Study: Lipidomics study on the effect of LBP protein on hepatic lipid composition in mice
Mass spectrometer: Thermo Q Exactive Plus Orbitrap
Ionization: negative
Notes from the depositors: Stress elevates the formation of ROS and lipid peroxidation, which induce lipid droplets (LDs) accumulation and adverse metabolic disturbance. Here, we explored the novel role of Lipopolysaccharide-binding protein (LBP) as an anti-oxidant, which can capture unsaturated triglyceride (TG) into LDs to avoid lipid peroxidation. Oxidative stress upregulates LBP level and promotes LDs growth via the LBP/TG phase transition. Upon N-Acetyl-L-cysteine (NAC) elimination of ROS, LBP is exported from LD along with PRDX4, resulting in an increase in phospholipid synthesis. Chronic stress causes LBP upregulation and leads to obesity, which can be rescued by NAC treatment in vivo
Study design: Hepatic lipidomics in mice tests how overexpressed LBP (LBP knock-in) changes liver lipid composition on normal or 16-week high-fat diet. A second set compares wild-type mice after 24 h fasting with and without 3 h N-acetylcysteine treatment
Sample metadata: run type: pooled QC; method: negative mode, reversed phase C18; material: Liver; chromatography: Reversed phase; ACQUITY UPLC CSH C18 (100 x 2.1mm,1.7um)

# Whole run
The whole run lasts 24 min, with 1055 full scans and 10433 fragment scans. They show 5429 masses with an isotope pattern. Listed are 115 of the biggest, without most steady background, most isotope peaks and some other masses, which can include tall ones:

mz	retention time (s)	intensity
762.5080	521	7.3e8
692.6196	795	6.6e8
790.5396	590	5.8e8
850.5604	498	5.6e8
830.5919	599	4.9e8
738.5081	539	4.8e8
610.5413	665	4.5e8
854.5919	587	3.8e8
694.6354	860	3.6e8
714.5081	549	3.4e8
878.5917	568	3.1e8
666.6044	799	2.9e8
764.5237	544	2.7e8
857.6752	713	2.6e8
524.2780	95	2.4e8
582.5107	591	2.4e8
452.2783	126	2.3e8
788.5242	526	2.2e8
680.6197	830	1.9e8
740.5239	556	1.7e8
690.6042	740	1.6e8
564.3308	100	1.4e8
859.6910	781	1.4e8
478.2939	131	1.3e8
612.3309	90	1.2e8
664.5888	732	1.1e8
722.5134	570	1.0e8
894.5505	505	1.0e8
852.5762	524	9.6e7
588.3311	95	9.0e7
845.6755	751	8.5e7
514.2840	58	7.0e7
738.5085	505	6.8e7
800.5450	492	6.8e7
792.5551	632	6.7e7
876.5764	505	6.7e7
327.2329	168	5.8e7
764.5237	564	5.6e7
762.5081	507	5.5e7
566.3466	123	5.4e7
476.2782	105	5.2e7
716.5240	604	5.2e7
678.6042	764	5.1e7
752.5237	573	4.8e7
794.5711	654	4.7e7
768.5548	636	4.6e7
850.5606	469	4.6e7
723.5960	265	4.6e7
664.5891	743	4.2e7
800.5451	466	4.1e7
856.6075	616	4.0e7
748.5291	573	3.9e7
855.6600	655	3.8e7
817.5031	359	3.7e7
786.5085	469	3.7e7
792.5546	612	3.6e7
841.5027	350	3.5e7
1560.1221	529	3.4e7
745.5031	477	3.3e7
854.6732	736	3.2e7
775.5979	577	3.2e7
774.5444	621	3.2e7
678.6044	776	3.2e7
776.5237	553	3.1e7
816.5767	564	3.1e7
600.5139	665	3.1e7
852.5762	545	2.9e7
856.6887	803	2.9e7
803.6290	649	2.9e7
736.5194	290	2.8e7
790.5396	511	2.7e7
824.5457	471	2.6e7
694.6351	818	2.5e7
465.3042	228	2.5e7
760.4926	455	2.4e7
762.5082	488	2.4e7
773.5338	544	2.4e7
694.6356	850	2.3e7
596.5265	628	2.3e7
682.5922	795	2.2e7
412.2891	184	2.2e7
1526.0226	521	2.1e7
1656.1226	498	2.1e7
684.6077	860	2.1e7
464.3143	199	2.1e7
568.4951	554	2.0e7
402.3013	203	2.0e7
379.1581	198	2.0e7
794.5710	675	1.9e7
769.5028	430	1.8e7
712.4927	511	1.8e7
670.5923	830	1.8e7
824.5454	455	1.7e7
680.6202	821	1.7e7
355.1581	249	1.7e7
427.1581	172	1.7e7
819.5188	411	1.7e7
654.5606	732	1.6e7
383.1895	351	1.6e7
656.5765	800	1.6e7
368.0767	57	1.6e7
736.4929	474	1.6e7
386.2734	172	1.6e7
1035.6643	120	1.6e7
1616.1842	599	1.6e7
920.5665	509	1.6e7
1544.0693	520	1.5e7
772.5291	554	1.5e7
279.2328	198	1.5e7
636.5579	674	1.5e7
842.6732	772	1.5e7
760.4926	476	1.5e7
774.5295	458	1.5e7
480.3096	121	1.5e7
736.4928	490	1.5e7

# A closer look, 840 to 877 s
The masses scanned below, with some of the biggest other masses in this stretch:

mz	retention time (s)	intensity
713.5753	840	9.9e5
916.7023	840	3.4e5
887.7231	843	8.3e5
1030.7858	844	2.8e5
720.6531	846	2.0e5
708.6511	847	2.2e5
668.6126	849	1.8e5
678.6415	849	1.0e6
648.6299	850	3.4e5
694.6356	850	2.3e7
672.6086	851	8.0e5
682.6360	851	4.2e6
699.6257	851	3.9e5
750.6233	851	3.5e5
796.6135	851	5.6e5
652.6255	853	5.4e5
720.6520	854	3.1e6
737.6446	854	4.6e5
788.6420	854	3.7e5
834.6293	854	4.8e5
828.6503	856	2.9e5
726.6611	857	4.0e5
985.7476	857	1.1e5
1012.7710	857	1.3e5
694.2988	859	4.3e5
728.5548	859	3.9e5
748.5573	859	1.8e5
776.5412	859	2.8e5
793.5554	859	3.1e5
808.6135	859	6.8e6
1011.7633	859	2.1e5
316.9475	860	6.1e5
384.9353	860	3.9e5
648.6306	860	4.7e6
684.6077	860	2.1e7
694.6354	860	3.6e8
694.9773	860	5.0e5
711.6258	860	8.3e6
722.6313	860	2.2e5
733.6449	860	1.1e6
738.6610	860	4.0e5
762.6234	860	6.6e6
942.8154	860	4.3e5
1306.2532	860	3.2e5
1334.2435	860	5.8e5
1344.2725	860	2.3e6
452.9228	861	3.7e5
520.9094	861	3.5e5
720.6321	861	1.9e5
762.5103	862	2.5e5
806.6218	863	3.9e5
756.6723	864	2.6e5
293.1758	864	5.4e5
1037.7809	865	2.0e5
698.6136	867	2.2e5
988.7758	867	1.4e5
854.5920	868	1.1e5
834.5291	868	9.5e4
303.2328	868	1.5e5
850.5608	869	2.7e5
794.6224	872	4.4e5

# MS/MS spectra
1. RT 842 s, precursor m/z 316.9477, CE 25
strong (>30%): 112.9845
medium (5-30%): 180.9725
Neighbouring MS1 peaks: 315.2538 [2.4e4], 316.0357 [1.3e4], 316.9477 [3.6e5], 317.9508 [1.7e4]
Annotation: Reads as inorganic or metal-containing ion.

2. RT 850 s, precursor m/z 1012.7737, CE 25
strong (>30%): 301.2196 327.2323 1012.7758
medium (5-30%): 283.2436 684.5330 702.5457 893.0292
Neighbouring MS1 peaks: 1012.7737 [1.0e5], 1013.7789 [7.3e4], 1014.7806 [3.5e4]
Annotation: Ion C61H107NO8P-, likely [M-H]- of C61H108NO8P; structure open. Class: Glycerophospholipids.
Peaks:
  1012.7758 = C61H107NO8P- precursor
  684.5330 = C39H75NO6P-
  327.2323 = C22H31O2-
  283.2436 = C21H31-
Structure candidates for C61H108NO8P [M-H]-, most likely first:
  CCC=CCC=CCC=CCC=CCC=CCC=CCCC(=O)OC(COC=CCCCCCCCCCCCCCC)COP(=O)(O)OCCNC(=O)CCCCCCCCCCCCCCCCC 0.11
  CCC=CCC=CCC=CCC=CCC=CCC=CCCC(=O)OC(COC=CCCCCCCCCCCCCCCCC)COP(=O)(O)OCCNC(=O)CCCCCCCCCCCCCCC 0.04
  none of these 0.85

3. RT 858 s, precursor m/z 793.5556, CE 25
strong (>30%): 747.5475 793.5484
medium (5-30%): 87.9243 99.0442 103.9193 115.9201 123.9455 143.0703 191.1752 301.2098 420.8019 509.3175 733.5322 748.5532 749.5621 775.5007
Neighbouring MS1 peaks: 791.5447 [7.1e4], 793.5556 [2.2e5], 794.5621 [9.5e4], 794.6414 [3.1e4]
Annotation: Losses from the precursor: CH2O2 to 747.5475, C2H4O2 to 733.5322.

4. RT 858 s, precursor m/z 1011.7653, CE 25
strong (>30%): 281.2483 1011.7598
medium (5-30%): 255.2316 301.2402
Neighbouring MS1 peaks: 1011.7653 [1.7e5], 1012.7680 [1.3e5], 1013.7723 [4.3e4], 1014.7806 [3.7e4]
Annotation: Ion C58H108O11P-, likely [M-H]- of C58H109O11P; structure open.
Peaks:
  1011.7598 = C58H108O11P- precursor
  281.2483 = C18H33O2-
Structure candidates for C58H109O11P [M-H]-, most likely first:
  CCCCC=CCCCCCCCC(=O)OC(CO)COP(=O)(O)OCC(COC(=O)CCCCCCCC=CCCCCCCCC)OC(=O)CCCCCCCCCCCCCCCCCCC 0.06
  CCCCCCCCC=CCCCCCCCCCCCC(=O)OC(COC(=O)CCCCCCCC=CCCCCCCCC)COP(=O)(O)OCC(CO)OC(=O)CCCCCCCCCCC 0.04
  CCCCCCCCC=CCCCCCCCC(=O)OCC(COP(=O)(O)OCC(CO)OC(=O)CCCCCCCCCCCCCCC)OC(=O)CCCCCCCC=CCCCCCCCC 0.04
  CCCCC=CCCCCCCCC(=O)OCC(COP(=O)(O)OCC(CO)OC(=O)CCCCCCCC=CCCCCCCCC)OC(=O)CCCCCCCCCCCCCCCCCCC 0.04
  none of these 0.82

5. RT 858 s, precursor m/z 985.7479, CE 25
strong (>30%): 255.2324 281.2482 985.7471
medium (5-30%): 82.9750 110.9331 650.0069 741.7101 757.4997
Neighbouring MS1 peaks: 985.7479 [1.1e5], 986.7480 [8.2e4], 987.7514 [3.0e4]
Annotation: Best ion formula, uncertain: C56H106O11P-.
Peaks:
  985.7471 = C56H106O11P- precursor
  757.4997 = C41H74O10P-
  741.7101 = C50H93O3-
  281.2482 = C18H33O2-
  255.2324 = C16H31O2-
Structure candidates for C56H107O11P [M-H]-, most likely first:
  CCCCCCCCC=CCCCCCCCC(=O)OCC(COP(=O)(O)OCC(CO)OC(=O)CCCCCCCCCCC)OC(=O)CCCCCCCCCCCCCCCCCCC 0.16
  CCCCCCCCC=CCCCCCCCC(=O)OC(COC(=O)CCCCCCCCCCCCCCCCCCC)COP(=O)(O)OCC(CO)OC(=O)CCCCCCCCCCC 0.03
  none of these 0.81

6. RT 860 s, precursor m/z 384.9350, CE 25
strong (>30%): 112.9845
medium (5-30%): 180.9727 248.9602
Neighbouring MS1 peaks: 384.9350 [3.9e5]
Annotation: Probably not a sample metabolite as such: salt cluster ion, C6O6F9Na2-.

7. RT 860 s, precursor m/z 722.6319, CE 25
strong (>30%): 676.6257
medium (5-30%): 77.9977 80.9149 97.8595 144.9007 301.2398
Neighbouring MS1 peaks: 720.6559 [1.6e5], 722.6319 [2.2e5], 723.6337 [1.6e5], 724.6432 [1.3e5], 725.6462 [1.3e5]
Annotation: Best ion formula, uncertain: C44H84NO6-. This scan alone may not settle the call.
Peaks:
  676.6257 = C43H82NO4- (CH2O2 lost)
  77.9977 = C4NO-

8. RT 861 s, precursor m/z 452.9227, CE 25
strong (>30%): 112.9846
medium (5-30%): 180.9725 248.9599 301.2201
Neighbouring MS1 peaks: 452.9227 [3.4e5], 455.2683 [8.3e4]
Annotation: Probably not a sample metabolite as such: salt cluster ion, C7H7O14Na6-.

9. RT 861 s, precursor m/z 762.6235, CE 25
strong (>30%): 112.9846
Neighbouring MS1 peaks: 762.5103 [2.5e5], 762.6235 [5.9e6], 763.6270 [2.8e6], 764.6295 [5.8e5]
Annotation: Tentatively the lipid Cer 42:1;O2 (C42H83NO3, [M+CF3COO]-). This ion alone may not settle the call.
Peaks:
  112.9846 = C2F3O2-

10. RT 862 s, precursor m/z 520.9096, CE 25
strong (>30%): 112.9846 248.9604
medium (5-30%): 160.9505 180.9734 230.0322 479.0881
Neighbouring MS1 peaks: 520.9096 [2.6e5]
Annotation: Reads as inorganic or metal-containing ion.

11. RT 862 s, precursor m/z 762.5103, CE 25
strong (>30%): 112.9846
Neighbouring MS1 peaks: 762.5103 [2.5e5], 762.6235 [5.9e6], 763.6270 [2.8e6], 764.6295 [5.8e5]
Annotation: The ion is C43H73NO8P-. This scan alone may not settle the call. Much of the strong signal is not assigned to this ion. The spectrum may be mixed.

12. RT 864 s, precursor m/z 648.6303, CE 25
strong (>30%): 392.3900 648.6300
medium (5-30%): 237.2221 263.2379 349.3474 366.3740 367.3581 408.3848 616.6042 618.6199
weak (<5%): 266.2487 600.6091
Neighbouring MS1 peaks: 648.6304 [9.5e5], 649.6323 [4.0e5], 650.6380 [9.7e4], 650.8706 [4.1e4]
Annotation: Comes out with scan 9, and together they fit one molecule, C42H83NO3, as [M+CF3COO]- there and [M-H]- here. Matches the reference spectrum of Cer 42:1;O2: C42H83NO3, ion [M-H]-.
Peaks:
  648.6300 = C42H82NO3- precursor
  408.3848 = C26H50NO2-
  392.3900 = C26H50NO-
  367.3581 = C24H47O2-
  366.3740 = C24H48NO-
  349.3474 = C24H45O-
  266.2487 = C17H32NO-
  263.2379 = C18H31O-
  237.2221 = C16H29O-

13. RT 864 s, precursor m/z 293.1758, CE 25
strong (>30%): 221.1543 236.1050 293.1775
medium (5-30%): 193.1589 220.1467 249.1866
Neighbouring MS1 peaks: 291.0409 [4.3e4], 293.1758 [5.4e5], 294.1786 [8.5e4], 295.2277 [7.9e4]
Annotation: The ion is C17H25O4-.
Peaks:
  293.1775 = C17H25O4- precursor
  249.1866 = C16H25O2- (CO2 lost)
  236.1050 = C13H16O4-•
  221.1543 = C14H21O2- (C3H4O2 lost)
  220.1467 = C14H20O2-•
  193.1589 = C13H21O- (C4H4O3 lost)

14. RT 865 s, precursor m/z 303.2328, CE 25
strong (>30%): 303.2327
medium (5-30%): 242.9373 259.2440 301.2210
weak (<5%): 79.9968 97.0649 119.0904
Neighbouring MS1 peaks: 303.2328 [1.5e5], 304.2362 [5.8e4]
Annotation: Best ion formula, uncertain: C20H31O2-. This scan alone may not settle the call.

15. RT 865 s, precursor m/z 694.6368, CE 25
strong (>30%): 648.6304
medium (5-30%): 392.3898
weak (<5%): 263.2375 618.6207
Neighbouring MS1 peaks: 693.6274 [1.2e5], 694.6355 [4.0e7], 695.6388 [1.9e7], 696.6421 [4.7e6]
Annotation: Elutes with scan 12, and together they fit one molecule, C42H83NO3, as [M-H]- there and [M+HCOO]- here. So this ion is probably C43H84NO5-.
Peaks:
  648.6304 = C42H82NO3- (CH2O2 lost)
  618.6207 = C41H80NO2- (C2H4O3 lost)
  392.3898 = C26H50NO-
  263.2375 = C18H31O-

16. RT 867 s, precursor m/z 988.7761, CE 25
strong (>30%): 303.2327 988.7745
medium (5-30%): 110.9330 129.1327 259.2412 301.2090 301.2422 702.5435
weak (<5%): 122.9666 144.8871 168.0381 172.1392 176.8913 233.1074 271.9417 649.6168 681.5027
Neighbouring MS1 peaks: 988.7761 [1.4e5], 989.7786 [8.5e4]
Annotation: Ion C59H107NO8P-, likely [M-H]- of C59H108NO8P; structure open.
Peaks:
  988.7745 = C59H107NO8P- precursor
  702.5435 = C39H77NO7P-
  303.2327 = C20H31O2-
Structure candidates for C59H108NO8P [M-H]-, most likely first:
  CCCCCC=CCC=CCC=CCC=CCCCC(=O)OC(COC=CCCCCCCCCCCCCCC)COP(=O)(O)OCCNC(=O)CCCCCCCCCCCCCCCCC 0.10
  CCC=CCC=CCC=CCC=CCCCCCCC(=O)OC(COC=CCCCCCCCCCCCCCCCCCC)COP(=O)(O)OCCNC(=O)CCCCCCCCCCCCC 0.06
  CCCCCC=CCC=CCC=CCC=CCCCC(=O)OC(COC=CCCCCCCCCCCCCCCCC)COP(=O)(O)OCCNC(=O)CCCCCCCCCCCCCCC 0.05
  CCC=CCC=CCC=CCC=CCCCCCCC(=O)OC(COC=CCCCCCCCCCCCCCCCCCCCCCCCC)COP(=O)(O)OCCNC(=O)CCCCCCC 0.05
  CCC=CCC=CCC=CCC=CCCCCCCC(=O)OC(COC=CCCCCCCCCCCCCCCCCCCCC)COP(=O)(O)OCCNC(=O)CCCCCCCCCCC 0.04
  none of these 0.70

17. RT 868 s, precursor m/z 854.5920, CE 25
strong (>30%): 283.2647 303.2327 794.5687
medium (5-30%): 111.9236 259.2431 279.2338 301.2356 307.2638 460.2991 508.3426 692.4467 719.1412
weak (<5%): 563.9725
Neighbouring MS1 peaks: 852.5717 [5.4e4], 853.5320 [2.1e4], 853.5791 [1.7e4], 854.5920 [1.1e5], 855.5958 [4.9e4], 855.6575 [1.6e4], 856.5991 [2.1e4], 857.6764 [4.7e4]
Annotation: phosphatidylcholine; PC 18:0_20:4; C46H84NO8P; [M+HCOO]-.
Peaks:
  794.5687 = C45H81NO8P- (C2H4O2 lost)
  460.2991 = C27H43NO3P-
  307.2638 = C20H35O2-
  303.2327 = C20H31O2-
  283.2647 = C18H35O2-
  259.2431 = C19H31-

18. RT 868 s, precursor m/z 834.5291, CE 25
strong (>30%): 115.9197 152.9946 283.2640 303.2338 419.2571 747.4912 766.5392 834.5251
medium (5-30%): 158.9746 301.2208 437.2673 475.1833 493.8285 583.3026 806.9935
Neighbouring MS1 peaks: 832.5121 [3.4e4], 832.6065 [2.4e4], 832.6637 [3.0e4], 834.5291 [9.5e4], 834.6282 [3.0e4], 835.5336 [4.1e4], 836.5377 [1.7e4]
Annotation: The ion is C46H77NO10P-.
Peaks:
  834.5251 = C46H77NO10P- precursor
  583.3026 = C30H48O9P-
  437.2673 = C21H42O7P-
  419.2571 = C21H40O6P-
  283.2640 = C18H35O2-

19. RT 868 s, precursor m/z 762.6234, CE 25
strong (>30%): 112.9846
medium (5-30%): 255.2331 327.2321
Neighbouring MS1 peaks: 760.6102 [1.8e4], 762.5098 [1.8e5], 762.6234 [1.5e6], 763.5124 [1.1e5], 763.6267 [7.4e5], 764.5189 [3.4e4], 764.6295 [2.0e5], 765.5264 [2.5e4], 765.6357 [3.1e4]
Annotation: Elutes with scan 12, and together they fit one molecule, C42H83NO3, as [M-H]- there and [M+CF3COO]- here. Without that clue: The ion is C44H85NNaO7-. This ion alone may not settle the call.
Peaks:
  327.2321 = C22H31O2-
  255.2331 = C16H31O2-
  112.9846 = C2H2NaO4-

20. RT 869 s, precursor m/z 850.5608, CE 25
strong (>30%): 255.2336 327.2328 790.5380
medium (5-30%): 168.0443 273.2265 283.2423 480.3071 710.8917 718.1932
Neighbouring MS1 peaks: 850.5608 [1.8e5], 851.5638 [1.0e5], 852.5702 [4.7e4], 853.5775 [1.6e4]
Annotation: [M+HCOO]- of PC 16:0_22:6, C46H80NO8P (rule-based lipid annotation).
Peaks:
  790.5380 = C45H77NO8P- (C2H4O2 lost)
  327.2328 = C22H31O2-
  283.2423 = C21H31-
  255.2336 = C16H31O2-

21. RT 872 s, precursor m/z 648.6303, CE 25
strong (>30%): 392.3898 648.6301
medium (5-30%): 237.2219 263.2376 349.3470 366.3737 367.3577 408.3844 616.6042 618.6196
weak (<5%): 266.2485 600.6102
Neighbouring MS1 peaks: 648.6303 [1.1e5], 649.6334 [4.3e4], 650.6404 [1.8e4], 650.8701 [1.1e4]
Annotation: Appears at about the same time as scan 9, and together they fit one molecule, C42H83NO3, as [M+CF3COO]- there and [M-H]- here. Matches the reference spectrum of Cer 42:1;O2: C42H83NO3, ion [M-H]-.
Peaks:
  648.6301 = C42H82NO3- precursor
  408.3844 = C26H50NO2-
  392.3898 = C26H50NO-
  367.3577 = C24H47O2-
  366.3737 = C24H48NO-
  349.3470 = C24H45O-
  266.2485 = C17H32NO-
  263.2376 = C18H31O-
  237.2219 = C16H29O-

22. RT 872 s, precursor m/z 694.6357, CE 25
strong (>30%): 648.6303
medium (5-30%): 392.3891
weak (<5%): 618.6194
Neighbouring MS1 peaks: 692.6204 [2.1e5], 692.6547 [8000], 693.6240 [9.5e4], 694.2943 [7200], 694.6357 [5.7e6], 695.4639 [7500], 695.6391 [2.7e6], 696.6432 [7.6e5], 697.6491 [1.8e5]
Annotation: Appears at about the same time as scan 12, and the two masses fit one molecule, C42H83NO3, as [M-H]- there and [M+HCOO]- here. So this ion is probably C43H84NO5-.
Peaks:
  648.6303 = C42H82NO3- (CH2O2 lost)
  618.6194 = C41H80NO2- (C2H4O3 lost)
  392.3891 = C26H50NO-

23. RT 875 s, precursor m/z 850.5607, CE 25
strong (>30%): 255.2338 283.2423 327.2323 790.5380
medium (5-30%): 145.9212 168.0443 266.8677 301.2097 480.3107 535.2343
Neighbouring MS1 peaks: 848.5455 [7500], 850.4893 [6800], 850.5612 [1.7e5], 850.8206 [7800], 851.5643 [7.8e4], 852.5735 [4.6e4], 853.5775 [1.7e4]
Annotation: Fragments are those of a phosphatidylcholine. Mass fits PC 16:0_22:6, C46H80NO8P, as [M+HCOO]-.
Peaks:
  790.5380 = C45H77NO8P- (C2H4O2 lost)
  480.3107 = C30H42NO4-
  327.2323 = C22H31O2-
  283.2423 = C21H31-
  168.0443 = C11H6NO-

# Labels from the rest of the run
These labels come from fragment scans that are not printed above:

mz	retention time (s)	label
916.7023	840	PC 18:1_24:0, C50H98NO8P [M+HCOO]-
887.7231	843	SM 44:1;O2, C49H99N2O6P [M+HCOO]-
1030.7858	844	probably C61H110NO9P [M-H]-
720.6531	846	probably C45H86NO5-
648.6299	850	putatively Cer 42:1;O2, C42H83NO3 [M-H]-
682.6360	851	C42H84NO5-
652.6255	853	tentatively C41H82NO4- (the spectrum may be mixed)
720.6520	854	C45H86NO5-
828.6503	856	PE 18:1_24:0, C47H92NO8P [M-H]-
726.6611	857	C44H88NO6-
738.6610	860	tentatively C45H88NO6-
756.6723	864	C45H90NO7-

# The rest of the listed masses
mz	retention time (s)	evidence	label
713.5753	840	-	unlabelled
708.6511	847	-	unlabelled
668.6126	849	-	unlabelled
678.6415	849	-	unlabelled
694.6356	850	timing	probably [M+HCOO]- of the molecule that gives 648.6299 (putatively Cer 42:1;O2)
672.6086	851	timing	probably [M+Cl]- of the molecule that gives 682.6360 (C41H83NO3)
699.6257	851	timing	probably [M+NO3]- of the molecule that gives 682.6360 (C41H83NO3)
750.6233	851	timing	probably [M+HCOO+HCOONa]- of the molecule that gives 682.6360 (C41H83NO3)
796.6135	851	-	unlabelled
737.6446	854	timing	probably [M+NO3]- of the molecule that gives 720.6520 (C44H85NO3)
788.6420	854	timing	probably [M+HCOO+HCOONa]- of the molecule that gives 720.6520 (C44H85NO3)
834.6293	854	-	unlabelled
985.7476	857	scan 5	tentatively C56H106O11P-
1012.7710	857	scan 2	probably C61H108NO8P [M-H]-
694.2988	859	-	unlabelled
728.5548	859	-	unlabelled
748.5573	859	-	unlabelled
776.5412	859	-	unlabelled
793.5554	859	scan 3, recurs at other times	unlabelled (perhaps background, or a peak's tail)
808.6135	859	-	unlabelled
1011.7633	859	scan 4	probably C58H109O11P [M-H]-
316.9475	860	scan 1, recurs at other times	probably an inorganic or metal-containing ion (perhaps background, or a peak's tail)
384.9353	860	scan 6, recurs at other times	probably a salt cluster ion (perhaps background, or a peak's tail)
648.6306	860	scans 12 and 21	putatively Cer 42:1;O2, C42H83NO3 [M-H]-
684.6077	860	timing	probably [M+Cl]- of the molecule that gives 648.6306 (putatively Cer 42:1;O2)
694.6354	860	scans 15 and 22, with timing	probably [M+HCOO]- of the molecule that gives 648.6306 (putatively Cer 42:1;O2)
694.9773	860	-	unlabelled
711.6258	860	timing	probably [M+NO3]- of the molecule that gives 648.6306 (putatively Cer 42:1;O2)
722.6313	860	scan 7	tentatively C44H84NO6-
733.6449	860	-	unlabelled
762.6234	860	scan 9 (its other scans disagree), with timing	probably [M+CF3COO]- of the molecule that gives 648.6306 (putatively Cer 42:1;O2)
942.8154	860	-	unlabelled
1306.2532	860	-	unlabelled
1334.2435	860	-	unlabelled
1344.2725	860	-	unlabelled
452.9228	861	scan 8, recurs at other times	probably a salt cluster ion (perhaps background, or a peak's tail)
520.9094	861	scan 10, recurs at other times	probably an inorganic or metal-containing ion (perhaps background, or a peak's tail)
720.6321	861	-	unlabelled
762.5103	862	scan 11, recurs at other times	probably C43H73NO8P- (the spectrum may be mixed) (perhaps background, or a peak's tail)
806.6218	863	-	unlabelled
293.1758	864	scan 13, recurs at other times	C17H25O4- (perhaps background, or a peak's tail)
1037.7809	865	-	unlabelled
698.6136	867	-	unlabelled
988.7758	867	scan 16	probably C59H108NO8P [M-H]-
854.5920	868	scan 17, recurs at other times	PC 18:0_20:4, C46H84NO8P [M+HCOO]- (perhaps background, or a peak's tail)
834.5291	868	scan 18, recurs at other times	C46H77NO10P- (perhaps background, or a peak's tail)
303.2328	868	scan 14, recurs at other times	tentatively C20H31O2- (perhaps background, or a peak's tail)
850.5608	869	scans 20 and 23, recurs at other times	PC 16:0_22:6, C46H80NO8P [M+HCOO]- (perhaps background, or a peak's tail)
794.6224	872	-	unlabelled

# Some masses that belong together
- At 850 s, 2 masses probably come from one molecule, putatively Cer 42:1;O2 (C42H83NO3): 648.6299 [M-H]- and 694.6356 [M+HCOO]-.
- At 851 s, 4 masses probably come from one molecule, C41H83NO3: 682.6360 [M+HCOO]-, 672.6086 [M+Cl]-, 699.6257 [M+NO3]- and 750.6233 [M+HCOO+HCOONa]-.
- At 854 s, 3 masses probably come from one molecule, C44H85NO3: 720.6520 [M+HCOO]-, 737.6446 [M+NO3]- and 788.6420 [M+HCOO+HCOONa]-.
- At 860 s, 5 masses probably come from one molecule, putatively Cer 42:1;O2 (C42H83NO3): 648.6306 [M-H]-, 694.6354 [M+HCOO]-, 684.6077 [M+Cl]-, 711.6258 [M+NO3]- and 762.6234 [M+CF3COO]-.